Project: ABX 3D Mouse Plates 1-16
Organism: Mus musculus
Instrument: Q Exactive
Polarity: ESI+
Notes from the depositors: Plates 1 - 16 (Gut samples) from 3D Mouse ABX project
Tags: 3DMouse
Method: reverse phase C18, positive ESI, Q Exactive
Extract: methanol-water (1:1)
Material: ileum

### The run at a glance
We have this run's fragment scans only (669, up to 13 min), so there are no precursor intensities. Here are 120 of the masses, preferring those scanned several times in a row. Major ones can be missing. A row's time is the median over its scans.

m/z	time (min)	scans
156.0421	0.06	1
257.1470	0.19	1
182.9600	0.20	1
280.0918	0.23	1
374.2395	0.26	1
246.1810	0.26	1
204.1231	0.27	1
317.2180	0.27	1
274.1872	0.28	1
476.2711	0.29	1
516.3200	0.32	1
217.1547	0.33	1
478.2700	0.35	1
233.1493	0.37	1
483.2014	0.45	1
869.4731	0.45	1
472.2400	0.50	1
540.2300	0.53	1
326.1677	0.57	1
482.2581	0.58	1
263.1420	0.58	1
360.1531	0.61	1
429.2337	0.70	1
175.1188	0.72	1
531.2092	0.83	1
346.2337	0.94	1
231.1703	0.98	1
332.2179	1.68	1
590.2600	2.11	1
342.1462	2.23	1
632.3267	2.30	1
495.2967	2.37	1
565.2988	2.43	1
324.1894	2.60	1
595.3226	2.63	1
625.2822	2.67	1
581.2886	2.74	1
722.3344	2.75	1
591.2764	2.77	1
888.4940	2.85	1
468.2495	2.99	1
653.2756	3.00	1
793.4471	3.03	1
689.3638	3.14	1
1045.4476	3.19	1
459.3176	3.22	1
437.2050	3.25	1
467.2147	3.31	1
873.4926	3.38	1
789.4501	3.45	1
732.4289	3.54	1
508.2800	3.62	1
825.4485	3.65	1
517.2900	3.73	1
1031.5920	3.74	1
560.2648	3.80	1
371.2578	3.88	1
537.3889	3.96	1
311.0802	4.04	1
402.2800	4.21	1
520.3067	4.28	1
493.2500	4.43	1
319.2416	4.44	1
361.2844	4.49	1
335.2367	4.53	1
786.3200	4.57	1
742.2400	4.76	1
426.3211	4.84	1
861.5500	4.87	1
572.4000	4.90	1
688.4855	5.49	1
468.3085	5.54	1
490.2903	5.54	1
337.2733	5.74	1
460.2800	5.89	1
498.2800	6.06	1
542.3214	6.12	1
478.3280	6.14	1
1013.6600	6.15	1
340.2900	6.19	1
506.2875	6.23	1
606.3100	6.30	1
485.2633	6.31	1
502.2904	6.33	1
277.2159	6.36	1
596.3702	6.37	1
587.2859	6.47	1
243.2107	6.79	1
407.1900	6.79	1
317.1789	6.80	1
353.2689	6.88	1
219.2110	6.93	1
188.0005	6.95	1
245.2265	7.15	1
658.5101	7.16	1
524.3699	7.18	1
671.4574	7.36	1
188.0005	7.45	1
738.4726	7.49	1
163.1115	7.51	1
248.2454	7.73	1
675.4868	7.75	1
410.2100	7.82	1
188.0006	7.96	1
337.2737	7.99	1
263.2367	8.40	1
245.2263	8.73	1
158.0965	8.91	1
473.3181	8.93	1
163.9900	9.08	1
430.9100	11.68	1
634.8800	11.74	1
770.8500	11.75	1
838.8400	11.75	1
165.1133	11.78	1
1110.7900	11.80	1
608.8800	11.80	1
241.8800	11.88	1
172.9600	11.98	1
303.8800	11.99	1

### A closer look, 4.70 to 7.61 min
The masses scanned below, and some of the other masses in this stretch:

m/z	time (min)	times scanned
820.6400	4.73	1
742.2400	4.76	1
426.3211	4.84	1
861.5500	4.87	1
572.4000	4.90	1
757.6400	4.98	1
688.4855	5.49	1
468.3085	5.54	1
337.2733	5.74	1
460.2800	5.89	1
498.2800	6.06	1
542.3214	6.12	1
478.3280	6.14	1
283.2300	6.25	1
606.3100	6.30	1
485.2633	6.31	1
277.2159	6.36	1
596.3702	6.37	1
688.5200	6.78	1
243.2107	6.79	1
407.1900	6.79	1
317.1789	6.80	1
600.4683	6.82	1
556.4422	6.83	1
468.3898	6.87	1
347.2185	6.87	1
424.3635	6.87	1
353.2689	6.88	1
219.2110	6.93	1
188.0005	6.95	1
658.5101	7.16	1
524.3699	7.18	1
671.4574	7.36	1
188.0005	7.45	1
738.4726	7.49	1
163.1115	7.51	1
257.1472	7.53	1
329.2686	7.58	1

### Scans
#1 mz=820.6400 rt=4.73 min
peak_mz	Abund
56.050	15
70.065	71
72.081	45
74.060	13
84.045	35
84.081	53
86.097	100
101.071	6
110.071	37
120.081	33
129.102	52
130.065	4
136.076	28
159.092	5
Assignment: By mass alone: 159.092 C10H11N2+, 136.076 C8H10NO+, 129.102 C6H13N2O+, 120.081 C8H10N+, 110.071 C5H8N3+, 101.071 C4H9N2O+, 86.097 C5H12N+, 84.081 C5H10N+, 84.045 C4H6NO+, 74.060 C3H8NO+, 72.081 C4H10N+, 70.065 C4H8N+, 56.050 C3H6N+. Often a marker: 136.076 (tyrosine immonium), 120.081 (phenylalanine immonium), 110.071 (histidine immonium); isomers are possible.

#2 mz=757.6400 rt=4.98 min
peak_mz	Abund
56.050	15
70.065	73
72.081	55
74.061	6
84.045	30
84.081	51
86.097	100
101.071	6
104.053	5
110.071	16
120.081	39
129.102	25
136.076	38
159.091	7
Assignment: Tentative formulas, best first: C42H85N4O7+, score 0.16. By mass alone: 159.091 C10H11N2+, 136.076 C8H10NO+, 129.102 C6H13N2O+, 120.081 C8H10N+, 110.071 C5H8N3+, 101.071 C4H9N2O+, 86.097 C5H12N+, 84.081 C5H10N+, 84.045 C4H6NO+, 74.061 C3H8NO+, 72.081 C4H10N+, 70.065 C4H8N+, 56.050 C3H6N+. Often a marker: 136.076 (tyrosine immonium), 120.081 (phenylalanine immonium), 110.071 (histidine immonium); isomers are possible.

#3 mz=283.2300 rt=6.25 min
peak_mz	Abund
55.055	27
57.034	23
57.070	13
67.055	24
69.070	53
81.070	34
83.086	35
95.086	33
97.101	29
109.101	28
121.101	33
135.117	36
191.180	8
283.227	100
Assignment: By mass alone: 83.086 C6H11+, 81.070 C6H9+, 69.070 C5H9+, 67.055 C5H7+, 57.070 C4H9+, 57.034 C3H5O+, 55.055 C4H7+.

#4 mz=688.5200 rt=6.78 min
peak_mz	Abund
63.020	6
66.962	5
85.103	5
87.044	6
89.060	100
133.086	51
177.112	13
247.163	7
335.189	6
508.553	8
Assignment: C34H74NO12+; most likely C34H70O12 as [M+NH4]+. No structure assigned. Likely class: Organooxygen compounds.
Structure candidates for C34H70O12 [M+NH4]+, most likely first: CCCCCCCCCCCCOCCOCCOCCOCCOCCOCCOCCOCCOCCOCCOCCO 0.36; CCCCCCCCCCC(C)OCCOCCOCCOCCOCCOCCOCCOCCOCCOCCOCCO (in silico) 0.04; something else 0.60
Peaks: 177.112 C8H17O4+; 133.086 C6H13O3+; 89.060 C4H9O2+; 87.044 C4H7O2+

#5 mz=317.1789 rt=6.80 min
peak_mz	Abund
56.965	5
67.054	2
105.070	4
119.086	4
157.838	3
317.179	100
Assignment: Tentative composition C17H25N4S+. A better scan would help confirm this.
Peaks: 317.179 precursor; 119.086 C9H11+; 105.070 C8H9+; 67.054 C5H7+

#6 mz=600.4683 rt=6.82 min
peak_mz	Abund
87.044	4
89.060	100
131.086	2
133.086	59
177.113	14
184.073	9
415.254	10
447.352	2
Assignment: Likely Polidocanol, CCCCCCCCCCCCOCCOCCOCCOCCOCCOCCOCCOCCOCCO or a close isomer (C30H62O10, [M+NH4]+). Likely class: Organooxygen compounds.
Peaks: 415.254 C18H39O10+; 177.113 C8H17O4+; 133.086 C6H13O3+; 89.060 C4H9O2+; 87.044 C4H7O2+

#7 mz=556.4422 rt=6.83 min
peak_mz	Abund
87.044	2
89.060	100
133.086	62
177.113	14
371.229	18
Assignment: Likely Octaethylene glycol monododecyl ether, CCCCCCCCCCCCOCCOCCOCCOCCOCCOCCOCCOCCO or a close isomer (C28H58O9, [M+NH4]+). Likely class: Organooxygen compounds.
Peaks: 371.229 C16H35O9+; 177.113 C8H17O4+; 133.086 C6H13O3+; 89.060 C4H9O2+

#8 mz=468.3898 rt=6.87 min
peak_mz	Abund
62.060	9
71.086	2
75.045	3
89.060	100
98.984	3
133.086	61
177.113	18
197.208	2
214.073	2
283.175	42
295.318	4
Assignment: C24H54NO7+; most likely C24H50O7 as [M+NH4]+. No structure assigned. Likely class: Organooxygen compounds.
Structure candidates for C24H50O7 [M+NH4]+, most likely first: Hexaethylene glycol monododecyl ether, CCCCCCCCCCCCOCCOCCOCCOCCOCCOCCO 0.15; CCCCCCCCCCC(C)OCCOCCOCCOCCOCCOCCO (in silico) 0.05; CCCCCCCC(CCCC)OCCOCCOCCOCCOCCOCCO 0.04; something else 0.76
Peaks: 283.175 C12H27O7+

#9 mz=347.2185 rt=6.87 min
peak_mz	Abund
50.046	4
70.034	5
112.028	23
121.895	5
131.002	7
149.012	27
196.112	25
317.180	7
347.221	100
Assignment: Tentative composition C19H32NaO4+. A better scan would help confirm this.

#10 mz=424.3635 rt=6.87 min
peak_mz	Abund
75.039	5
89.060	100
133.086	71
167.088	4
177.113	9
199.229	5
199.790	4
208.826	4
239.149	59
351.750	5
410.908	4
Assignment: Likely Laureth-5, CCCCCCCCCCCCOCCOCCOCCOCCOCCO or a close isomer (C22H46O6, [M+NH4]+). Likely class: Organooxygen compounds.
Structure candidates for C22H46O6 [M+NH4]+, most likely first: Laureth-5, CCCCCCCCCCCCOCCOCCOCCOCCOCCO 0.48; CCCCCCCCCCC(C)OCCOCCOCCOCCOCCO 0.17; CCCCCCCCCC(CC)OCCOCCOCCOCCOCCO 0.09; CCCCCCCC(CCCC)OCCOCCOCCOCCOCCO 0.04; something else 0.22
Peaks: 239.149 C10H23O6+

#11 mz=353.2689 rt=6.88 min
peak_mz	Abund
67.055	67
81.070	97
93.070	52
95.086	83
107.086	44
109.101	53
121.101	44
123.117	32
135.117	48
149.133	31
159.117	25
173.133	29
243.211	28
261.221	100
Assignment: Tentatively the lipid MG 18:3 (C21H36O4, [M+H]+).
Peaks: 261.221 C18H29O+; 243.211 C18H27+; 173.133 C13H17+; 159.117 C12H15+; 149.133 C11H17+; 135.117 C10H15+; 123.117 C9H15+; 121.101 C9H13+; 109.101 C8H13+; 107.086 C8H11+; 95.086 C7H11+; 93.070 C7H9+; 81.070 C6H9+; 67.055 C5H7+

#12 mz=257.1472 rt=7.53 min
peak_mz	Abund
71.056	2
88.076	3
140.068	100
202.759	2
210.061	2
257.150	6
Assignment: Tentative composition C10H22N2NaO4+.
Peaks: 257.150 precursor; 140.068 C5H11NNaO2+

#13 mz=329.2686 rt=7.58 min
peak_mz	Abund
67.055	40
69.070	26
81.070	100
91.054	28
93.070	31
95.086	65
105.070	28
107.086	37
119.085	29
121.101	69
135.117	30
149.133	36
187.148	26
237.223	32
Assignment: C19H37O4+; most likely C19H36O4 as [M+H]+. No structure assigned.
Peaks: 149.133 C11H17+; 135.117 C10H15+; 121.101 C9H13+; 119.085 C9H11+; 107.086 C8H11+; 105.070 C8H9+; 95.086 C7H11+; 93.070 C7H9+; 91.054 C7H7+; 81.070 C6H9+; 69.070 C5H9+; 67.055 C5H7+

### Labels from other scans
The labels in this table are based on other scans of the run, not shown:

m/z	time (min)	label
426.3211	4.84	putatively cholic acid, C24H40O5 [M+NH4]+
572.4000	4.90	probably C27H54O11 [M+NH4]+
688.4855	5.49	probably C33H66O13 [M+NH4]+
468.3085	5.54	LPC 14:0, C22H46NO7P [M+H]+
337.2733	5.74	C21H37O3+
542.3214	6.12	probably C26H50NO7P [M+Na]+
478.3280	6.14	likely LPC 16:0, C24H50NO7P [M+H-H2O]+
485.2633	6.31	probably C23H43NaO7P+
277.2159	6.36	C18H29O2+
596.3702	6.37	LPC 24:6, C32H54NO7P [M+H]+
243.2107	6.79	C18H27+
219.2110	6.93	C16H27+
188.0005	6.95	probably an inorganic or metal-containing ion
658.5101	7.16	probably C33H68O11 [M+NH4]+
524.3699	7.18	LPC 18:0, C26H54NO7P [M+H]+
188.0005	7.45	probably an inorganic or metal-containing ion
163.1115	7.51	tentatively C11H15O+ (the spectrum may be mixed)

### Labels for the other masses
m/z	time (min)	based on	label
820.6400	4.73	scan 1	unknown
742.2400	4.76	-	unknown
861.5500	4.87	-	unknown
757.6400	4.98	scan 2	unknown
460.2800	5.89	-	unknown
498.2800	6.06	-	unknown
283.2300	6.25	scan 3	unknown
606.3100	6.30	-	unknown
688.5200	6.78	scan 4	probably C34H70O12 [M+NH4]+
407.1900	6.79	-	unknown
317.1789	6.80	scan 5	tentatively C17H25N4S+
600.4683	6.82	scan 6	likely Polidocanol or an isomer, C30H62O10 [M+NH4]+, usually a lab contaminant
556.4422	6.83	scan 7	likely Octaethylene glycol monododecyl ether or an isomer, C28H58O9 [M+NH4]+, usually a lab contaminant
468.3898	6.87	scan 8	probably C24H50O7 [M+NH4]+, in a PEG-type series, so probably a contaminant
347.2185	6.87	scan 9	tentatively C19H32NaO4+
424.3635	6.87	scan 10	likely Laureth-5 or an isomer, C22H46O6 [M+NH4]+, usually a lab contaminant
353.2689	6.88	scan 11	tentatively MG 18:3, C21H36O4 [M+H]+
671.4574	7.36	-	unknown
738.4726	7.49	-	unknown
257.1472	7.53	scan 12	tentatively C10H22N2NaO4+
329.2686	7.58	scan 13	probably C19H36O4 [M+H]+